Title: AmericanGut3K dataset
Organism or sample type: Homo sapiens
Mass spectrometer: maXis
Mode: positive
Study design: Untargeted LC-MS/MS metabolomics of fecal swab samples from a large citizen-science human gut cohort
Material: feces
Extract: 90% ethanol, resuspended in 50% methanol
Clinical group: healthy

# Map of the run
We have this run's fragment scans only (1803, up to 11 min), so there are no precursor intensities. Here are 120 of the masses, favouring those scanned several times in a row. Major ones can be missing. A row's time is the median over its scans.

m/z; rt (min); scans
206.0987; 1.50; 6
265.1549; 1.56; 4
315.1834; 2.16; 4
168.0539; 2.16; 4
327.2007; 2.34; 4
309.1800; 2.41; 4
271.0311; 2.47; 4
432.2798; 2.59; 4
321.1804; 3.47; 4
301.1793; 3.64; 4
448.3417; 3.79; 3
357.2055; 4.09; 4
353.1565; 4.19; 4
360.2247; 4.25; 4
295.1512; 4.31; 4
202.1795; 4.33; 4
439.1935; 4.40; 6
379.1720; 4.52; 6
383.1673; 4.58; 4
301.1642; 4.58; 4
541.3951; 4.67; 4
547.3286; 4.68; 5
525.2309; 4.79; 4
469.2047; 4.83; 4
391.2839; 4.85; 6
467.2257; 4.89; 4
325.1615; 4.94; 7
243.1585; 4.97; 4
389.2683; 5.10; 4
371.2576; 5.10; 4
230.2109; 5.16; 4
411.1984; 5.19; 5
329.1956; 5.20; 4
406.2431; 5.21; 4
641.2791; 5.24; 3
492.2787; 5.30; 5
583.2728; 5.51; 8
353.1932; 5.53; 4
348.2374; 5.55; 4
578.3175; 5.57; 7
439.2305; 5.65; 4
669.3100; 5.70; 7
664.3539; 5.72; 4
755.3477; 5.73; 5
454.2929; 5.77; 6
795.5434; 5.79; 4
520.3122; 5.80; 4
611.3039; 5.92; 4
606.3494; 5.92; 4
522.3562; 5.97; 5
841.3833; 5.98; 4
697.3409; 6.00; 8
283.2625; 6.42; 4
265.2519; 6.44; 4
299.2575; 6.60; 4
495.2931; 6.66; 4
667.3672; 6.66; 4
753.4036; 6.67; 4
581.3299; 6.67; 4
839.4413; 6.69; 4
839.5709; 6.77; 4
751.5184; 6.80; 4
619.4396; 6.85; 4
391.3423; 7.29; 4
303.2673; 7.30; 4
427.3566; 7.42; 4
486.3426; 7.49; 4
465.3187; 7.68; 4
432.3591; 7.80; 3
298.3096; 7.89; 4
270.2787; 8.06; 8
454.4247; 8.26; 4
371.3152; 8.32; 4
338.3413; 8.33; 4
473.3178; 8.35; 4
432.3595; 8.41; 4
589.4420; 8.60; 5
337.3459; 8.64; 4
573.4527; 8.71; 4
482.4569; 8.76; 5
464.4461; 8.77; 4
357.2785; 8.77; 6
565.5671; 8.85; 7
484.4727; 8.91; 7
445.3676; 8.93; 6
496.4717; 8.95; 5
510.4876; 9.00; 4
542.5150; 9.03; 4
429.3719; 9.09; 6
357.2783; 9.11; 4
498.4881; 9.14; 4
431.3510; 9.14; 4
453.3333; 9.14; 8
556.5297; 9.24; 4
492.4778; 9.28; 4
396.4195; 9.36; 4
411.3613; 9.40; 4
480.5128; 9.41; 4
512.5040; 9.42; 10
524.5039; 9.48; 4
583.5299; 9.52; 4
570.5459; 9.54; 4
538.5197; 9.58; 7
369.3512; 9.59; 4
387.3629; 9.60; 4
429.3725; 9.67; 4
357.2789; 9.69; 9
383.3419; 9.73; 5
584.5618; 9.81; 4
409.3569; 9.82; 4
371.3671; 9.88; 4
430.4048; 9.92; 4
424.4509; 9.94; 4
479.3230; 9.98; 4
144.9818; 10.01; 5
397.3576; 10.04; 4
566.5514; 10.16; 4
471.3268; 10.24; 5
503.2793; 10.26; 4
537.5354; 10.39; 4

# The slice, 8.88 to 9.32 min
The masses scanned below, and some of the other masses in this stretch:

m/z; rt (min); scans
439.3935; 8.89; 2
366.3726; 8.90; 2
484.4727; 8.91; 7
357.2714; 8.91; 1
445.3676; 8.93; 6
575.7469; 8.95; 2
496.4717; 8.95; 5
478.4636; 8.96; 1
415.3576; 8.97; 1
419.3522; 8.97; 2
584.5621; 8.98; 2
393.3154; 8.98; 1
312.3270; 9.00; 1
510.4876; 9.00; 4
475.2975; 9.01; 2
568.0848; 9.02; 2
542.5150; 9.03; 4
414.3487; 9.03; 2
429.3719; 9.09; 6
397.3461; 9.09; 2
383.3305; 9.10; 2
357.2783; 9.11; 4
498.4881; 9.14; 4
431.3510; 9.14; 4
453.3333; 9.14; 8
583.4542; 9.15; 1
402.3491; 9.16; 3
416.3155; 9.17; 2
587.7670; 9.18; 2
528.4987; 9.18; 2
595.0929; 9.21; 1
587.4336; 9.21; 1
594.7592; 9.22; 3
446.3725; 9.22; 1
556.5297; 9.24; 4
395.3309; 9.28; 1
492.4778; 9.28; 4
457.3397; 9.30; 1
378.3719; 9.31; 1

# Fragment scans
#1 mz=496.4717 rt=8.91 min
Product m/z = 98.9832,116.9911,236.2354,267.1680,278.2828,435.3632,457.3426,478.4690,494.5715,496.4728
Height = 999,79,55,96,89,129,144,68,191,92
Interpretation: Ion formula C31H62NO3+; adduct and structure open. Much of the strong signal is not assigned to this ion.

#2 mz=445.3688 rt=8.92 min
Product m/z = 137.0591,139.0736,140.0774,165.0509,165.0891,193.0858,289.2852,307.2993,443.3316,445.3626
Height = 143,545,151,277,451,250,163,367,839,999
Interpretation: Unassigned.

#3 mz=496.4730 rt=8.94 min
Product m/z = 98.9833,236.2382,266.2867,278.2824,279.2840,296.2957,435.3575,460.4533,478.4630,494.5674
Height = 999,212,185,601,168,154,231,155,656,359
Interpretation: Ion formula C31H62NO3+; adduct and structure open.

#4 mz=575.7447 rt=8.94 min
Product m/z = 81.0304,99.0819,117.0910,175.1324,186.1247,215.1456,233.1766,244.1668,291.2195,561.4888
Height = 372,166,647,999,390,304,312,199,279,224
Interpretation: Unassigned.

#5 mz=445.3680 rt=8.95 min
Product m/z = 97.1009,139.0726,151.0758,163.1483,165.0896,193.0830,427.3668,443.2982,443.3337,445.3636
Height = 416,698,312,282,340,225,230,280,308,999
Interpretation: Tentative composition C29H49O3+.

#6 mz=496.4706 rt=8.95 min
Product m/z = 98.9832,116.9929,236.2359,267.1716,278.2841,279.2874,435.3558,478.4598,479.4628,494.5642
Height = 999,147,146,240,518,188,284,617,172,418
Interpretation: Ion formula C31H62NO3+; adduct and structure open. Much of the strong signal is not assigned to this ion.

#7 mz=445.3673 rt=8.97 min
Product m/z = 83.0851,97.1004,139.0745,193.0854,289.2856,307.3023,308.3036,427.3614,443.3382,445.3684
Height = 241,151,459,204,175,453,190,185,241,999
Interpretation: Tentative composition C29H49O3+.

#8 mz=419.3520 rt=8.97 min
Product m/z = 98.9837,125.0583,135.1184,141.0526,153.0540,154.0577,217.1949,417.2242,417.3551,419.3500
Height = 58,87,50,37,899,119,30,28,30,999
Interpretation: Ion C27H47O3+, likely [M+H]+ of C27H46O3; structure open. A better scan would help confirm this. Estimated probability 0.76.
Fragment ions: 419.3500: precursor; 153.0540: C8H9O3+

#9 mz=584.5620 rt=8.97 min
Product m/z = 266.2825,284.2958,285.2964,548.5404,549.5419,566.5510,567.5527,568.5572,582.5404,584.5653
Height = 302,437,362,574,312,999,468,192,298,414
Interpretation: Tentatively the lipid Cer 36:0;O3 (C36H73NO4, [M+H]+). Estimated probability 0.89.
Fragment ions: 584.5653: precursor; 566.5510: C36H72NO3+ (H2O lost); 548.5404: C36H70NO2+ (2 H2O lost); 284.2958: C18H38NO+; 266.2825: C18H36N+

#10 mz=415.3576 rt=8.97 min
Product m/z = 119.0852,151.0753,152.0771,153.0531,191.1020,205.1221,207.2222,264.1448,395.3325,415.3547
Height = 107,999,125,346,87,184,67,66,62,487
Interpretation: Tentative composition C28H47O2+. Estimated probability 0.81. Class: Prenol lipids.
Structure candidates for C28H46O2 [M+H]+, most likely first: CC(C)=CCCC(C)CCCC(C)CCCC1(C)CCc2cc(O)c(C)c(C)c2O1 (0.14); CC(=CCCC(C)CCCC1(C)CCc2cc(O)c(C)c(C)c2O1)CCCC(C)C (0.13); CC(=CCCC1(C)CCc2cc(O)c(C)c(C)c2O1)CCCC(C)CCCC(C)C (0.10); CC(=CCCC(C)CCCC1(C)CCc2c(C)c(O)cc(C)c2O1)CCCC(C)C (0.09); CC(C)=CCCC(C)CCCC(C)CCCC1(C)CCc2c(C)c(O)cc(C)c2O1 (0.08); other (0.46)
Fragment ions: 415.3547: precursor; 205.1221: C13H17O2+; 151.0753: C9H11O2+; 119.0852: C9H11+

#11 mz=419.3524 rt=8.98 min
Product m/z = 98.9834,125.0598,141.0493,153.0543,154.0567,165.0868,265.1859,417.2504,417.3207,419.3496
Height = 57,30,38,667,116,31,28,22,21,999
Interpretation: Tentative composition C27H47O3+. A better scan would help confirm this. Estimated probability 0.89.
Fragment ions: 419.3496: precursor; 153.0543: C8H9O3+; 125.0598: C7H9O2+

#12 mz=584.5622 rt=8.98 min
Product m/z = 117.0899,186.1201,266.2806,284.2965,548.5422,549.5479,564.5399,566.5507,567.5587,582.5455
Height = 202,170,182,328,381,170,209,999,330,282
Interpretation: Tentatively the lipid Cer 36:0;O3 (C36H73NO4, [M+H]+). Estimated probability 0.89.
Fragment ions: 566.5507: C36H72NO3+ (H2O lost); 548.5422: C36H70NO2+ (2 H2O lost); 117.0899: C6H13O2+

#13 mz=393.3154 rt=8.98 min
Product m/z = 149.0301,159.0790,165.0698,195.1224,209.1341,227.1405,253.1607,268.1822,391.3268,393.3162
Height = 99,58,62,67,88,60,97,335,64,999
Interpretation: Tentative composition C28H41O+.

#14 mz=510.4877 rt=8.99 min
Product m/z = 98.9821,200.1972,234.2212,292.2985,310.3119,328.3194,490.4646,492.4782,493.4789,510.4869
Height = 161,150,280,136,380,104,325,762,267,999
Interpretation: Ion C32H64NO3+, likely [M+H]+ of C32H63NO3; structure open.

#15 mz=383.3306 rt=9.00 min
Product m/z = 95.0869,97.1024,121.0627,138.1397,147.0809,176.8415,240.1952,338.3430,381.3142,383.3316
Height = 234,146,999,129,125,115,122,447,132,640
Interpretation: Tentative composition C27H43O+. A better scan would help confirm this.

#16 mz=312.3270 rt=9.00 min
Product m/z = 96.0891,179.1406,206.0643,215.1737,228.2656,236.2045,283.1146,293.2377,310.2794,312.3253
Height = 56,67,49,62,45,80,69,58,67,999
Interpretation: Tentative composition C20H42NO+. A better scan would help confirm this.

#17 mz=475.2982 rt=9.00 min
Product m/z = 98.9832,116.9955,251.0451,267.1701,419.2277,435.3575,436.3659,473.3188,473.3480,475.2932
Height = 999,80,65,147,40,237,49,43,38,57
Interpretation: Tentative composition C28H44O4P+. A better scan would help confirm this. Estimated probability 0.88.
Structure candidates for C28H43O4P [M+H]+, most likely first: CC(C)(C)CC(C)(C)c1ccc(OP(=O)(O)Oc2ccc(C(C)(C)CC(C)(C)C)cc2)cc1 (0.12); bis(2,4-ditert-butylphenyl) hydrogen phosphate, CC(C)(C)c1ccc(OP(=O)(O)Oc2ccc(C(C)(C)C)cc2C(C)(C)C)c(C(C)(C)C)c1 (0.04); other (0.84)
Fragment ions: 475.2932: precursor; 267.1701: C12H28O4P+; 251.0451: C12H12O4P+; 98.9832: H4O4P+

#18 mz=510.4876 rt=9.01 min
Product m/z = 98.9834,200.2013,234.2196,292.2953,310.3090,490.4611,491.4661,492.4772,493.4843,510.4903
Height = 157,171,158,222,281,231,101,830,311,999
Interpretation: Tentatively the lipid Cer 32:1;O2 (C32H63NO3, [M+H]+). Estimated probability 0.57.
Fragment ions: 510.4903: precursor; 492.4772: C32H62NO2+ (H2O lost); 310.3090: C20H40NO+; 234.2196: C16H28N+; 200.2013: C12H26NO+

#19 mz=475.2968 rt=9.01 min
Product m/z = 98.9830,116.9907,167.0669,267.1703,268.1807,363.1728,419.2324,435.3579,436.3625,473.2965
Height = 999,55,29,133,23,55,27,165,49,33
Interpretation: Tentative composition C28H44O4P+. A better scan would help confirm this. Estimated probability 0.88.
Structure candidates for C28H43O4P [M+H]+, most likely first: CC(C)(C)CC(C)(C)c1ccc(OP(=O)(O)Oc2ccc(C(C)(C)CC(C)(C)C)cc2)cc1 (0.12); bis(2,4-ditert-butylphenyl) hydrogen phosphate, CC(C)(C)c1ccc(OP(=O)(O)Oc2ccc(C(C)(C)C)cc2C(C)(C)C)c(C(C)(C)C)c1 (0.04); other (0.84)
Fragment ions: 363.1728: C20H28O4P+; 267.1703: C12H28O4P+; 98.9830: H4O4P+

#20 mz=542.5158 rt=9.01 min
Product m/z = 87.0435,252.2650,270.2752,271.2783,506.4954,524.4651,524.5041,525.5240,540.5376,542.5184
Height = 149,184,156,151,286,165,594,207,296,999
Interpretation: Neutral losses: H2O to 524.5041, 2 H2O to 506.4954. Fragments with one fitting formula: 87.0435 C4H7O2+.

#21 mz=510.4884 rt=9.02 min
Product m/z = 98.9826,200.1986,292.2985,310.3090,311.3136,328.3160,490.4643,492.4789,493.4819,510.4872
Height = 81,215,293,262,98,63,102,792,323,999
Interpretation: Ion C32H64NO3+, likely [M+H]+ of C32H63NO3; structure open. Estimated probability 0.98. Class: Sphingolipids.
Fragment ions: 510.4872: precursor; 492.4789: C32H62NO2+ (H2O lost); 310.3090: C20H40NO+; 292.2985: C20H38N+

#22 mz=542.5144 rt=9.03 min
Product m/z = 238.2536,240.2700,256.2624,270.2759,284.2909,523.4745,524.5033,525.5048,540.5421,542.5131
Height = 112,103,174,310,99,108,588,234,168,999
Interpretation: Tentative composition C33H68NO4+. A better scan would help confirm this.

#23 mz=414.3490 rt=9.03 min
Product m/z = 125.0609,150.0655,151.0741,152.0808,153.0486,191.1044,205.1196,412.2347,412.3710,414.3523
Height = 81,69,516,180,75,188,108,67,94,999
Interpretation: Fragments with one fitting formula: 152.0808 C7H10N3O+.

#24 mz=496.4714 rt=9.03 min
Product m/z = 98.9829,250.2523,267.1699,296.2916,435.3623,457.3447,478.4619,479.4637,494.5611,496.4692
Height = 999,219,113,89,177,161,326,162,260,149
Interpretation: Ion formula C31H62NO3+; adduct and structure open. Much of the strong signal is not assigned to this ion.

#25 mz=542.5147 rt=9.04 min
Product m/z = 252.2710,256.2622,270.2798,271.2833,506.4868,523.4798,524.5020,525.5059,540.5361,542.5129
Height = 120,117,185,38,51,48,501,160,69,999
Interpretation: Ion C33H68NO4+, likely [M+H]+ of C33H67NO4; structure open. A better scan would help confirm this. Estimated probability 0.89.
Fragment ions: 542.5129: precursor; 524.5020: C33H66NO3+ (H2O lost); 270.2798: C17H36NO+; 256.2622: C16H34NO+

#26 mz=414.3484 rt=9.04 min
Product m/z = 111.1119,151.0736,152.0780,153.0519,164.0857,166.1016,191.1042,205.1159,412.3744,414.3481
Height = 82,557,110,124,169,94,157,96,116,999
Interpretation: Unassigned.

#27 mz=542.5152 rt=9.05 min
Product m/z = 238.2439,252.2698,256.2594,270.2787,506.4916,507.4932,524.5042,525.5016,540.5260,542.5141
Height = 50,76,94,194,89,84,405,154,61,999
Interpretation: Ion C33H68NO4+, likely [M+H]+ of C33H67NO4; structure open. A better scan would help confirm this. Estimated probability 0.91.
Fragment ions: 542.5141: precursor; 524.5042: C33H66NO3+ (H2O lost); 506.4916: C33H64NO2+ (2 H2O lost); 270.2787: C17H36NO+

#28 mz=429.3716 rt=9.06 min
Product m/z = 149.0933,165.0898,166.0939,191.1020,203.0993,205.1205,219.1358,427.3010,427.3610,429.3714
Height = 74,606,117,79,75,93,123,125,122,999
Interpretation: Tentative composition C29H49O2+.

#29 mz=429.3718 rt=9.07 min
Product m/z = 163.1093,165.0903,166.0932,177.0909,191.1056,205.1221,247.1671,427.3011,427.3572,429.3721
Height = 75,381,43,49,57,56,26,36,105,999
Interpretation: Tentative composition C29H49O2+. Estimated probability 0.54.
Fragment ions: 429.3721: precursor; 205.1221: C13H17O2+; 191.1056: C12H15O2+; 177.0909: C11H13O2+; 165.0903: C10H13O2+

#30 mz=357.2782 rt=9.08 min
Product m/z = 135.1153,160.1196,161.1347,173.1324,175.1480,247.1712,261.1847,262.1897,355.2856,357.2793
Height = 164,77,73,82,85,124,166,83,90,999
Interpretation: Ion formula C24H37O2+; adduct and structure open.

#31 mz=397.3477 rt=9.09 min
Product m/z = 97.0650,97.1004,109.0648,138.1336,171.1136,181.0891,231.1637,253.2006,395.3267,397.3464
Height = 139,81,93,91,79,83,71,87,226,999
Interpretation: Tentative composition C28H45O+. A better scan would help confirm this.

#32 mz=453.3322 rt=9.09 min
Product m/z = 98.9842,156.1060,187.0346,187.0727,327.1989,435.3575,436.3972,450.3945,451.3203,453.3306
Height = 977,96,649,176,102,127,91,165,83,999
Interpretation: Tentative composition C23H50O6P+. A better scan would help confirm this. Estimated probability 0.79.
Structure candidates for C23H49O6P [M+H]+, most likely first: 2,3-dihydroxypropyl icosyl hydrogen phosphate, CCCCCCCCCCCCCCCCCCCCOP(=O)(O)OCC(O)CO (0.08); CC(C)(CCCCCO)CCCCOCCCCC(C)(C)CCCCOP(=O)(O)O (0.03); other (0.89)
Fragment ions: 453.3306: precursor; 187.0727: C5H16O5P+; 98.9842: H4O4P+

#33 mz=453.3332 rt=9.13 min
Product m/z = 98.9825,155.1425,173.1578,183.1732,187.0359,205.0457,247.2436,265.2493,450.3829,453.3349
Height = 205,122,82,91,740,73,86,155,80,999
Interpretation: Tentative composition C30H45O3+. A better scan would help confirm this.

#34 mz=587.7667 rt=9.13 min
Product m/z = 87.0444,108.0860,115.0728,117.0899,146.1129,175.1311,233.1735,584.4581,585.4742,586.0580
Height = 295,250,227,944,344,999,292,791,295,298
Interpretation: Fragments with one fitting formula: 87.0444 C4H7O2+.

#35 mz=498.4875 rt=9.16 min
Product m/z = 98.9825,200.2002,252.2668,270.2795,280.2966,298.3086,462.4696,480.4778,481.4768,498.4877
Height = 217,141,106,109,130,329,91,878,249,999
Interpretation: Ion C31H64NO3+, likely [M+H]+ of C31H63NO3; structure open. Estimated probability 0.90. Class: Sphingolipids.
Fragment ions: 498.4877: precursor; 480.4778: C31H62NO2+ (H2O lost); 298.3086: C19H40NO+; 270.2795: C17H36NO+; 252.2668: C17H34N+; 200.2002: C12H26NO+

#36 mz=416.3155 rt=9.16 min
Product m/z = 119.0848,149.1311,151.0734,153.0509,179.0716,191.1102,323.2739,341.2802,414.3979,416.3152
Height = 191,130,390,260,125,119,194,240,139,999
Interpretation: Tentative composition C26H42NO3+. A better scan would help confirm this.

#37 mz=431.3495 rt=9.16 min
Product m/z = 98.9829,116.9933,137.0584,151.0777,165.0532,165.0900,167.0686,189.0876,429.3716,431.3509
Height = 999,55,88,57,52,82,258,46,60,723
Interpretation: Tentative composition C28H47O3+. A better scan would help confirm this. Much of the strong signal is not assigned to this ion.

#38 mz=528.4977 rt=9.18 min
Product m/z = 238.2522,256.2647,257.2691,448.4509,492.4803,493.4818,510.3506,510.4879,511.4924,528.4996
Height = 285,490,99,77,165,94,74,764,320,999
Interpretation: Tentatively the lipid Cer 32:0;O3 (C32H65NO4, [M+H]+). Estimated probability 0.50.
Fragment ions: 528.4996: precursor; 510.4879: C32H64NO3+ (H2O lost); 448.4509: C30H58NO+; 238.2522: C16H32N+

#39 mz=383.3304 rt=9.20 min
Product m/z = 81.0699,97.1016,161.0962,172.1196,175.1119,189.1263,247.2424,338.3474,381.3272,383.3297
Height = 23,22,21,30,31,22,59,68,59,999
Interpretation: Tentative composition C27H43O+. A better scan would help confirm this.

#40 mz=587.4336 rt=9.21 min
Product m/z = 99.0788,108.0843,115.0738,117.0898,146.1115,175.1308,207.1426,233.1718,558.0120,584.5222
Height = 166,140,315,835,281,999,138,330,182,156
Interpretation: Tentative composition C36H59O6+. A better scan would help confirm this. Much of the strong signal is not assigned to this ion.

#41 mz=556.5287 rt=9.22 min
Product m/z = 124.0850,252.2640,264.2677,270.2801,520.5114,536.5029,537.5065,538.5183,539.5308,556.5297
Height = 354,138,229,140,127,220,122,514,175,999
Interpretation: Ion formula C34H70NO4+; adduct and structure open. A better scan would help confirm this.

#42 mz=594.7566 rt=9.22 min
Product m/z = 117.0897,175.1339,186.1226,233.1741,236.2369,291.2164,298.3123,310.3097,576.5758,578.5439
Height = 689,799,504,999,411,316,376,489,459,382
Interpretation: No annotation.

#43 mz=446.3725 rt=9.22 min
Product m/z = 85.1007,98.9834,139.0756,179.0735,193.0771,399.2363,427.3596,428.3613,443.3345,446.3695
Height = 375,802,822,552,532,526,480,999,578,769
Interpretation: Neutral losses: H2O to 428.3613. Fragments with one fitting formula: 85.1007 C6H13+.

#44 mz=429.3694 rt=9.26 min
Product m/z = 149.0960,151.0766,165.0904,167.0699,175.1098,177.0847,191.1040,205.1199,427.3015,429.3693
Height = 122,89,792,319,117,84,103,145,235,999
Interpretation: Ion formula C29H49O2+; adduct and structure open. A better scan would help confirm this.

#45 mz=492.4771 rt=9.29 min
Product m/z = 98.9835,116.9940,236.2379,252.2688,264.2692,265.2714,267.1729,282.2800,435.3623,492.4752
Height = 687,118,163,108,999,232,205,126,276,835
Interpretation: Ion formula C32H62NO2+; adduct and structure open.

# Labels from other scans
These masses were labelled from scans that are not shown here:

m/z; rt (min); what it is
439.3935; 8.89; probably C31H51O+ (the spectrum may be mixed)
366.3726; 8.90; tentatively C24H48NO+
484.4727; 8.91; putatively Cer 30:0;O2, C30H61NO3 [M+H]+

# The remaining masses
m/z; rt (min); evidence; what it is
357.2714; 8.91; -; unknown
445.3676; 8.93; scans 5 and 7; tentatively C29H49O3+
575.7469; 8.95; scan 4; unknown
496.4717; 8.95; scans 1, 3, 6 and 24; probably C31H62NO3+ (the spectrum may be mixed)
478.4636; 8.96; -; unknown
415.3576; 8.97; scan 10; tentatively C28H47O2+
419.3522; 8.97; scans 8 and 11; probably C27H46O3 [M+H]+
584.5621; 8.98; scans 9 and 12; tentatively Cer 36:0;O3, C36H73NO4 [M+H]+
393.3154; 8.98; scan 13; tentatively C28H41O+
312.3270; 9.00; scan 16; tentatively C20H42NO+
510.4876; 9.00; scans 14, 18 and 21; tentatively Cer 32:1;O2, C32H63NO3 [M+H]+
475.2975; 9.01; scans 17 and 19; tentatively C28H44O4P+
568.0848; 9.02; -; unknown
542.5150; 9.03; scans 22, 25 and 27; probably C33H67NO4 [M+H]+
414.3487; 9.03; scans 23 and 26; unknown
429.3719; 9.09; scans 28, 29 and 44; tentatively C29H49O2+
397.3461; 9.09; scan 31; tentatively C28H45O+
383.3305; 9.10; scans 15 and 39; tentatively C27H43O+
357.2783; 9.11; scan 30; probably C24H37O2+
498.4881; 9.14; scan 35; probably C31H63NO3 [M+H]+
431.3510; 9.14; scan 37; tentatively C28H47O3+ (the spectrum may be mixed)
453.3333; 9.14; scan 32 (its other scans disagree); tentatively C23H50O6P+
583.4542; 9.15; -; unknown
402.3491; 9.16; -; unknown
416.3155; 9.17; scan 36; tentatively C26H42NO3+
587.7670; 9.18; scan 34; unknown
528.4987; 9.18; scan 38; tentatively Cer 32:0;O3, C32H65NO4 [M+H]+
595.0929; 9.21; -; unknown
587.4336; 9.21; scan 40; tentatively C36H59O6+ (the spectrum may be mixed)
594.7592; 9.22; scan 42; unknown
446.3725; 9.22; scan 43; unknown
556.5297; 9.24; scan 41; probably C34H70NO4+
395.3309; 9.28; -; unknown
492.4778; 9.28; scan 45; probably C32H62NO2+
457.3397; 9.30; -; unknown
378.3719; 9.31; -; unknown